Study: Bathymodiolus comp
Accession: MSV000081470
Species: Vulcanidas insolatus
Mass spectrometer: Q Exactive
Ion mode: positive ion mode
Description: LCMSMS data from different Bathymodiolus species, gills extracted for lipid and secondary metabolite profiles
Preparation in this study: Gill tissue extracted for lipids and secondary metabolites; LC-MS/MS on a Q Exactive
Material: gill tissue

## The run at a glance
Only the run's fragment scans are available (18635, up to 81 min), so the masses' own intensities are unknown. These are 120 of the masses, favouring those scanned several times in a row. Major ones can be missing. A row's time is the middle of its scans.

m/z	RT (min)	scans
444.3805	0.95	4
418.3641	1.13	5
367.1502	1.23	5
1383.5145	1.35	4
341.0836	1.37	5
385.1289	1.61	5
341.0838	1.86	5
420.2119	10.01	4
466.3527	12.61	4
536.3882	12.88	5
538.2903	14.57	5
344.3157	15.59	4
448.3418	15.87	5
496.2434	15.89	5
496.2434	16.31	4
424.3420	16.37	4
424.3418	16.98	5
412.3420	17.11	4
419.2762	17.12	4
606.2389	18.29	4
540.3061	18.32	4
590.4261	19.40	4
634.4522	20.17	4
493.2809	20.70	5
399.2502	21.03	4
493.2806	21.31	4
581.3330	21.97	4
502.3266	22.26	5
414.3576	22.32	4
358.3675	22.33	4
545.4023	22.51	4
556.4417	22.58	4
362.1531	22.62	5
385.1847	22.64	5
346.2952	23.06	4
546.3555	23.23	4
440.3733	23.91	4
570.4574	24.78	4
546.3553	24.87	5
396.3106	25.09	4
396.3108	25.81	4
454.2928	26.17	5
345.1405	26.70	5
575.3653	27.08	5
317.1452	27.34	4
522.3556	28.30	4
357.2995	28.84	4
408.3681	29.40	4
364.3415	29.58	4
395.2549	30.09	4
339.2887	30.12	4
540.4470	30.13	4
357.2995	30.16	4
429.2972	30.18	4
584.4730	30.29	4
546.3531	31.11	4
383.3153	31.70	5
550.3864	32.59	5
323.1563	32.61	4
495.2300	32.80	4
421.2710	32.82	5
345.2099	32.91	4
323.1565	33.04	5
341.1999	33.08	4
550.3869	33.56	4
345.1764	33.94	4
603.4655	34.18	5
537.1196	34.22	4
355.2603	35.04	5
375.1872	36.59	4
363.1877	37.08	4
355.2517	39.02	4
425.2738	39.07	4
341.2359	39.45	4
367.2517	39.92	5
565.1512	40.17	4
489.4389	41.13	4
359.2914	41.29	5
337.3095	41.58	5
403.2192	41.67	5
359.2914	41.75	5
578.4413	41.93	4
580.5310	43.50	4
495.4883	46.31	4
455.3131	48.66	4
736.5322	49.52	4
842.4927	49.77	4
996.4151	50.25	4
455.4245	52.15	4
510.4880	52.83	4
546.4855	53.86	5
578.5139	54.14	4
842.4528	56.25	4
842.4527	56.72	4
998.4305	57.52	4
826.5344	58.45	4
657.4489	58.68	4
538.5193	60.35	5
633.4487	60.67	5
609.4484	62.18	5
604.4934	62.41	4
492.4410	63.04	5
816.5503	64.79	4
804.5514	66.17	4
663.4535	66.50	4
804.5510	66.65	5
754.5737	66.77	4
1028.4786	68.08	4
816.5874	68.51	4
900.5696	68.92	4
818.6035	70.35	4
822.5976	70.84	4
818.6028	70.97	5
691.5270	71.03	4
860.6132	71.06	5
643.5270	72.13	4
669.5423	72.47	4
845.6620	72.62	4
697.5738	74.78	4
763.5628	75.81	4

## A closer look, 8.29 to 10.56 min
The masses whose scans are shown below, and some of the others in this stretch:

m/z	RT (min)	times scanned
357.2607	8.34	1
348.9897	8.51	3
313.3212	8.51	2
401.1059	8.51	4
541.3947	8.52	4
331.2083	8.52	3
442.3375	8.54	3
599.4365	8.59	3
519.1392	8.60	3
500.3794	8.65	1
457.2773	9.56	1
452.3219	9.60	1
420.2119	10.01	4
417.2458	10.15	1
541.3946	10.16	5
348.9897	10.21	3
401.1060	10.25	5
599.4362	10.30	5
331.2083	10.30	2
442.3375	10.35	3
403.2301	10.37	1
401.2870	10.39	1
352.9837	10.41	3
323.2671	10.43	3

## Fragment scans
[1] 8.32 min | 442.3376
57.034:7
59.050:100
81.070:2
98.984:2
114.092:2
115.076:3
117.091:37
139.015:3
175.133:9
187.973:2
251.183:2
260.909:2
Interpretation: Likely PPG (7), CC(O)COC(C)COC(C)COC(C)COC(C)COC(C)COC(C)CO (C21H44O8, [M+NH4]+).
Peak formulas, by exact mass:
57.034 = C3H5O+
59.050 = C3H7O+
117.091 = C6H13O2+
175.133 = C9H19O3+
Candidates for C21H44O8 [M+NH4]+, with the chance of each:
PPG (7), CC(O)COC(C)COC(C)COC(C)COC(C)COC(C)COC(C)CO (0.85)
CC(O)COCC(C)OCC(C)OCC(C)OCC(C)OCC(C)OCC(C)O (0.03)
something else (0.12)

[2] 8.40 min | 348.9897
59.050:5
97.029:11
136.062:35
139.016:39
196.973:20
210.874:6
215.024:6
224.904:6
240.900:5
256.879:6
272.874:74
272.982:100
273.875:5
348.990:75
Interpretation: Composition C9H18Cl3NaO4P+; not identified further. A better scan would help confirm this.

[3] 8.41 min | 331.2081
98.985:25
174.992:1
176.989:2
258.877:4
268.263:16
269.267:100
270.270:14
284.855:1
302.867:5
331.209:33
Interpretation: Ion formula probably C15H32NaO6+. This ion alone may not settle the call. Much of the strong signal is not assigned to this ion.

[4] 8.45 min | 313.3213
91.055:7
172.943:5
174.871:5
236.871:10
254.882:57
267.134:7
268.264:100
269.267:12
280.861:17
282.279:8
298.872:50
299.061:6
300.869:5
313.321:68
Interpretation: [M+H]+ of C19H40N2O; probably N-[3-(dimethylamino)propyl]tetradecanamide, CCCCCCCCCCCCCC(=O)NCCCN(C)C or a near isomer.

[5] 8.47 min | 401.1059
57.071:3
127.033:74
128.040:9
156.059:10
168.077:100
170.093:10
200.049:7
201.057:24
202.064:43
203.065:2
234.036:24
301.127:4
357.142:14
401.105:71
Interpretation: Low-mass fragments fit 170.093 C7H12N3O2+, 168.077 C7H10N3O2+. Tentative formulas, best first: C14H21N6O4S2+, score 0.24. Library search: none.

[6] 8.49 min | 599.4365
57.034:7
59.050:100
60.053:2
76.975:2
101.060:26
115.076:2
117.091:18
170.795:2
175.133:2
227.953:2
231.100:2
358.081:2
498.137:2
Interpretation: Tentatively CC(O)COC(C)COC(C)COC(C)COC(C)COCC(C)OCC(C)OCC(C)OCC(C)OCC(C)O or a related isomer (C30H62O11, [M+H]+).
Peak formulas, by exact mass:
57.034 = C3H5O+
59.050 = C3H7O+
101.060 = C5H9O2+
117.091 = C6H13O2+

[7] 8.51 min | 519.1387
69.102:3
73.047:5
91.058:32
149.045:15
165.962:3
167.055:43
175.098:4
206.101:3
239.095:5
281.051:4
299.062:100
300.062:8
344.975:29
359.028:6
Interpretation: Likely siloxane background ion.

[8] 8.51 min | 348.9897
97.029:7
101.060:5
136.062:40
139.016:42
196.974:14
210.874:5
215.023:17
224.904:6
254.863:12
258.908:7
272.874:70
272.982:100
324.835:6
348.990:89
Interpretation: [M+Na]+ of C9H18Cl3O4P; probably Tris(1-chloro-2-propyl)phosphate, CC(CCl)OP(=O)(OC(C)CCl)OC(C)CCl or a near isomer.

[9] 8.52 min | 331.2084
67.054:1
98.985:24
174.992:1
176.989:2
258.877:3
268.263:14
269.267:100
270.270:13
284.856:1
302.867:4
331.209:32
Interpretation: Composition C15H32NaO6+; not identified further. This ion alone may not settle the call. Much of the strong signal is not assigned to this ion.

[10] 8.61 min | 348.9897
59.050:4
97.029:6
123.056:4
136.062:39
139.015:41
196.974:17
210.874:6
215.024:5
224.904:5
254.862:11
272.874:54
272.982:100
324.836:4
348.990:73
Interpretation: [M+Na]+ of C9H18Cl3O4P; best candidate, uncertain: Tris(1-chloro-2-propyl)phosphate, CC(CCl)OP(=O)(OC(C)CCl)OC(C)CCl.

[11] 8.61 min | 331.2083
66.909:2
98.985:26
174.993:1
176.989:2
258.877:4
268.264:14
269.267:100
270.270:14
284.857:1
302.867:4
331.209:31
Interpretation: Ion formula probably C15H32NaO6+. This ion alone may not settle the call. Much of the strong signal is not assigned to this ion.

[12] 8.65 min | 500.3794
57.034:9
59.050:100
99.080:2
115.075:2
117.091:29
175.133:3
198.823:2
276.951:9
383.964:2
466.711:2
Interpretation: Likely PPG (8), CC(O)COC(C)COC(C)COC(C)COC(C)COC(C)COC(C)COC(C)CO (C24H50O9, [M+NH4]+). Likely class: Organooxygen compounds.
Peak formulas, by exact mass:
57.034 = C3H5O+
59.050 = C3H7O+
117.091 = C6H13O2+
Candidates for C24H50O9 [M+NH4]+, with the chance of each:
PPG (8), CC(O)COC(C)COC(C)COC(C)COC(C)COC(C)COC(C)COC(C)CO (0.72)
CC(O)COC(C)COC(C)COC(C)COCC(C)OCC(C)OCC(C)OCC(C)O (0.06)
something else (0.22)

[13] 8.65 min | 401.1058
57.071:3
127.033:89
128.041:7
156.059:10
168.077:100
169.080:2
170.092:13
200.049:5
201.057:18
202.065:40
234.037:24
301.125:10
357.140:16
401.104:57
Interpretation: Low-mass fragments fit 168.077 C7H10N3O2+. Tentative formulas, best first: C14H21N6O4S2+, score 0.12. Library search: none.

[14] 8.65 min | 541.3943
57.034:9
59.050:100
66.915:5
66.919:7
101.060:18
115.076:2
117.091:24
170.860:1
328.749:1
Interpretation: Likely PPG (9), CC(O)COC(C)COC(C)COC(C)COC(C)COC(C)COC(C)COC(C)COC(C)CO (C27H56O10, [M+H]+).
Peak formulas, by exact mass:
57.034 = C3H5O+
59.050 = C3H7O+
101.060 = C5H9O2+
117.091 = C6H13O2+
Candidates for C27H56O10 [M+H]+, with the chance of each:
PPG (9), CC(O)COC(C)COC(C)COC(C)COC(C)COC(C)COC(C)COC(C)COC(C)CO (0.71)
something else (0.29)

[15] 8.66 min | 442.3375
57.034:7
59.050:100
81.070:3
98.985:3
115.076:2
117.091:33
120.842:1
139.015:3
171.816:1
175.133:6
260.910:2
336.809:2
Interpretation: Likely PPG (7), CC(O)COC(C)COC(C)COC(C)COC(C)COC(C)COC(C)CO (C21H44O8, [M+NH4]+).
Peak formulas, by exact mass:
57.034 = C3H5O+
59.050 = C3H7O+
117.091 = C6H13O2+
175.133 = C9H19O3+
Candidates for C21H44O8 [M+NH4]+, with the chance of each:
PPG (7), CC(O)COC(C)COC(C)COC(C)COC(C)COC(C)COC(C)CO (0.84)
CC(O)COCC(C)OCC(C)OCC(C)OCC(C)OCC(C)OCC(C)O (0.03)
something else (0.13)

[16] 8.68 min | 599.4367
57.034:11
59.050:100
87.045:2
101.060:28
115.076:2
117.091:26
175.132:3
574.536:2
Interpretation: Tentatively CC(O)COC(C)COC(C)COC(C)COC(C)COCC(C)OCC(C)OCC(C)OCC(C)OCC(C)O or a related isomer (C30H62O11, [M+H]+).
Peak formulas, by exact mass:
57.034 = C3H5O+
59.050 = C3H7O+
101.060 = C5H9O2+
117.091 = C6H13O2+

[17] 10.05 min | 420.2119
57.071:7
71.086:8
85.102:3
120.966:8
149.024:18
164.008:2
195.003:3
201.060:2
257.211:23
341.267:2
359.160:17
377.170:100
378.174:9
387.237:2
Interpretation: [M+Na]+ of LPE 12:0, C17H36NO7P.
Peak formulas, by exact mass:
57.071 = C4H9+
71.086 = C5H11+
149.024 = C8H5O3+
257.211 = C15H29O3+
359.160 = C15H29NaO6P+ (C2H7NO lost)
377.170 = C15H31NaO7P+ (C2H5N lost)

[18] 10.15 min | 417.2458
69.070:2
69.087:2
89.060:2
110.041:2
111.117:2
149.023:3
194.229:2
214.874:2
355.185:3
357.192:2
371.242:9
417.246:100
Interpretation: Neutral losses: CH2O2 to 371.242. Low-mass fragments fit 111.117 C8H15+, 89.060 C4H9O2+, 69.070 C5H9+. No formula scored well. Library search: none.

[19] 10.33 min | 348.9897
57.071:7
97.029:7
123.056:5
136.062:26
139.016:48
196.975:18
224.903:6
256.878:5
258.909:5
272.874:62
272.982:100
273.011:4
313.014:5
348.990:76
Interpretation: [M+Na]+ of C9H18Cl3O4P; best candidate, uncertain: Tris(1-chloro-2-propyl)phosphate, CC(CCl)OP(=O)(OC(C)CCl)OC(C)CCl.

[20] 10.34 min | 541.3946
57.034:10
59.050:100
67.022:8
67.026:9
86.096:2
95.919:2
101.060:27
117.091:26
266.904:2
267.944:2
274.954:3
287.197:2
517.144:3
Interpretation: Likely PPG (9), CC(O)COC(C)COC(C)COC(C)COC(C)COC(C)COC(C)COC(C)COC(C)CO (C27H56O10, [M+H]+).
Peak formulas, by exact mass:
57.034 = C3H5O+
59.050 = C3H7O+
101.060 = C5H9O2+
117.091 = C6H13O2+
Candidates for C27H56O10 [M+H]+, with the chance of each:
PPG (9), CC(O)COC(C)COC(C)COC(C)COC(C)COC(C)COC(C)COC(C)COC(C)CO (0.70)
something else (0.30)

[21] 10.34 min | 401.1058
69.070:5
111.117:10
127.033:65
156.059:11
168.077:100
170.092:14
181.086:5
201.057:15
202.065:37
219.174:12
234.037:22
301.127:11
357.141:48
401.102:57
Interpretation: Ion formula probably C14H21N6O4S2+.
Peak formulas, by exact mass:
69.070 = C5H9+
111.117 = C8H15+
127.033 = C5H7N2S+
156.059 = C6H10N3S+
168.077 = C7H10N3O2+
170.092 = C7H12N3O2+
202.065 = C7H12N3O2S+
219.174 = C13H21N3+•
234.037 = C7H12N3O2S2+
301.127 = C11H21N6S2+ (C3O4 lost)
Candidates for C14H20N6O4S2 [M+H]+, with the chance of each:
ovothiol A disulfide, Cn1cnc(SSc2ncn(C)c2CC(N)C(=O)O)c1CC(N)C(=O)O (0.45)
something else (0.55)

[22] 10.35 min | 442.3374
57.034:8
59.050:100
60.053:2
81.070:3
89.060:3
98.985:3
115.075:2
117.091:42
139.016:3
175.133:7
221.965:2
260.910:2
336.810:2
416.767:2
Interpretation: Likely PPG (7), CC(O)COC(C)COC(C)COC(C)COC(C)COC(C)COC(C)CO (C21H44O8, [M+NH4]+).
Peak formulas, by exact mass:
57.034 = C3H5O+
59.050 = C3H7O+
117.091 = C6H13O2+
175.133 = C9H19O3+
Candidates for C21H44O8 [M+NH4]+, with the chance of each:
PPG (7), CC(O)COC(C)COC(C)COC(C)COC(C)COC(C)COC(C)CO (0.84)
CC(O)COCC(C)OCC(C)OCC(C)OCC(C)OCC(C)OCC(C)O (0.03)
something else (0.13)

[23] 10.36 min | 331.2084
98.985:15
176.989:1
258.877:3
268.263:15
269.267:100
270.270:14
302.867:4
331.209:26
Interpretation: Composition C15H32NaO6+; not identified further. This ion alone may not settle the call. Much of the strong signal is not assigned to this ion.

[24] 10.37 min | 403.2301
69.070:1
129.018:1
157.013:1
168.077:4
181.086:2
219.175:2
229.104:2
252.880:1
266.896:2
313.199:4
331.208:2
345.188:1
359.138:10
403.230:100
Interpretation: Ion formula probably C18H36NaO8+. This spectrum alone may not be enough to confirm it.
Peak formulas, by exact mass:
69.070 = C5H9+
129.018 = C5H5O4+
157.013 = C6H5O5+
181.086 = C10H13O3+
219.175 = C15H23O+
313.199 = C15H30NaO5+ (C3H6O3 lost)
345.188 = C15H30NaO7+ (C3H6O lost)
403.230 = precursor
Candidates for C18H36O8 [M+Na]+, with the chance of each:
CCC(C)COCCOCCOCCOCCOCCOCCC(=O)O (0.13)
CC(O)COC(C)COC(C)COC(C)COC(C)COCCC(=O)O (0.08)
CCCCCOCCOCCOCCOCCOCCOCCC(=O)O (0.05)
something else (0.74)

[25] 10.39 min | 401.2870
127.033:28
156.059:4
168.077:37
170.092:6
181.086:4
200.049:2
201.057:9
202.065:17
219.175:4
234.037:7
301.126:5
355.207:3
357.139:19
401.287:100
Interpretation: Low-mass fragments fit 170.092 C7H12N3O2+, 168.077 C7H10N3O2+. No formula scored well. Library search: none.

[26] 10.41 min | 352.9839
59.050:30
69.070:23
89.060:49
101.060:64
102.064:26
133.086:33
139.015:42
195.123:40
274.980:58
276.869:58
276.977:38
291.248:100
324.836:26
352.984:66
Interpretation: Low-mass fragments fit 101.060 C5H9O2+, 89.060 C4H9O2+, 69.070 C5H9+. No formula scored well. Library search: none.

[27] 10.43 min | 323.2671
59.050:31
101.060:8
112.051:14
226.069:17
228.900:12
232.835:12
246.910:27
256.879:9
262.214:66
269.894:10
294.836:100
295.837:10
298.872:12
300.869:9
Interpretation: Ion formula probably C17H36N2NaO2+. Much of the strong signal is not assigned to this ion.

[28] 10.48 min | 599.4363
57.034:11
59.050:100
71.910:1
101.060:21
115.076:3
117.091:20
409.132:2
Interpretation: Tentatively CC(O)COC(C)COC(C)COC(C)COC(C)COCC(C)OCC(C)OCC(C)OCC(C)OCC(C)O or a related isomer (C30H62O11, [M+H]+).
Peak formulas, by exact mass:
57.034 = C3H5O+
59.050 = C3H7O+
101.060 = C5H9O2+
117.091 = C6H13O2+

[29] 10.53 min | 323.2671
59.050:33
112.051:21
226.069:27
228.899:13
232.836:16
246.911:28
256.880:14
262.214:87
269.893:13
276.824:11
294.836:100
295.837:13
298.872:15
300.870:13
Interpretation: Ion formula probably C17H36N2NaO2+. Much of the strong signal is not assigned to this ion.

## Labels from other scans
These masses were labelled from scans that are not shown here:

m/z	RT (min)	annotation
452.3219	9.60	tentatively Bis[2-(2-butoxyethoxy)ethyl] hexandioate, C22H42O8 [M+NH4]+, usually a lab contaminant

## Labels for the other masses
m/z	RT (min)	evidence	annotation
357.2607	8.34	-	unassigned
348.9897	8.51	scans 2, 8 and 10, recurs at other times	likely Tris(1-chloro-2-propyl)phosphate or an isomer, C9H18Cl3O4P [M+Na]+, usually a lab contaminant (perhaps background, or a peak's tail)
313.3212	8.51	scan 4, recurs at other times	likely N-[3-(dimethylamino)propyl]tetradecanamide or an isomer, C19H40N2O [M+H]+, usually a lab contaminant (perhaps background, or a peak's tail)
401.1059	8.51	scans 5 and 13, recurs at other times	unassigned (perhaps background, or a peak's tail)
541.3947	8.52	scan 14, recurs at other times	likely PPG (9), C27H56O10 [M+H]+, usually a lab contaminant (perhaps background, or a peak's tail)
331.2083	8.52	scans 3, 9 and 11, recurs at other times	tentatively C15H32NaO6+ (the spectrum may be mixed) (perhaps background, or a peak's tail)
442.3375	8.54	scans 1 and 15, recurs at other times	likely PPG (7), C21H44O8 [M+NH4]+, usually a lab contaminant (perhaps background, or a peak's tail)
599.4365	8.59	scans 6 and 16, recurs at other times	tentatively CC(O)COC(C)COC(C)COC(C)COC(C)COCC(C)OCC(C)OCC(C)OCC(C)OCC(C)O or an isomer, C30H62O11 [M+H]+, usually a lab contaminant (perhaps background, or a peak's tail)
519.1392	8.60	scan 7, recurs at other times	probably a siloxane background ion (perhaps background, or a peak's tail)
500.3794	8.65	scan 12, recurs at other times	likely PPG (8), C24H50O9 [M+NH4]+, usually a lab contaminant (perhaps background, or a peak's tail)
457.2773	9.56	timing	probably [M+Na]+ of the molecule that gives 452.3219 (tentatively Bis[2-(2-butoxyethoxy)ethyl] hexandioate), usually a lab contaminant
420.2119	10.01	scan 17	LPE 12:0, C17H36NO7P [M+Na]+, often an added standard
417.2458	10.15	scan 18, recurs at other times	unassigned (perhaps background, or a peak's tail)
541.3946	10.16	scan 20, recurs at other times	likely PPG (9), C27H56O10 [M+H]+, usually a lab contaminant (perhaps background, or a peak's tail)
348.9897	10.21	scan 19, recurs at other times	tentatively Tris(1-chloro-2-propyl)phosphate, C9H18Cl3O4P [M+Na]+, usually a lab contaminant (perhaps background, or a peak's tail)
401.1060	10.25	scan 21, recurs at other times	tentatively C14H21N6O4S2+ (perhaps background, or a peak's tail)
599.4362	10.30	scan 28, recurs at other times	tentatively CC(O)COC(C)COC(C)COC(C)COC(C)COCC(C)OCC(C)OCC(C)OCC(C)OCC(C)O or an isomer, C30H62O11 [M+H]+, usually a lab contaminant (perhaps background, or a peak's tail)
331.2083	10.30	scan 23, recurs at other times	probably C15H32NaO6+ (the spectrum may be mixed) (perhaps background, or a peak's tail)
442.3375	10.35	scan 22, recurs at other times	likely PPG (7), C21H44O8 [M+NH4]+, usually a lab contaminant (perhaps background, or a peak's tail)
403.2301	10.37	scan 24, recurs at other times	tentatively C18H36NaO8+ (perhaps background, or a peak's tail)
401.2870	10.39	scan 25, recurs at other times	unassigned (perhaps background, or a peak's tail)
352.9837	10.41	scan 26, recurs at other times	unassigned (perhaps background, or a peak's tail)
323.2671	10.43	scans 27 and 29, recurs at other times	tentatively C17H36N2NaO2+ (the spectrum may be mixed) (perhaps background, or a peak's tail)

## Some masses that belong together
- At 9.60 min, 2 masses probably come from one molecule, tentatively Bis[2-(2-butoxyethoxy)ethyl] hexandioate (C22H42O8), usually a lab contaminant: 452.3219 [M+NH4]+ and 457.2773 [M+Na]+.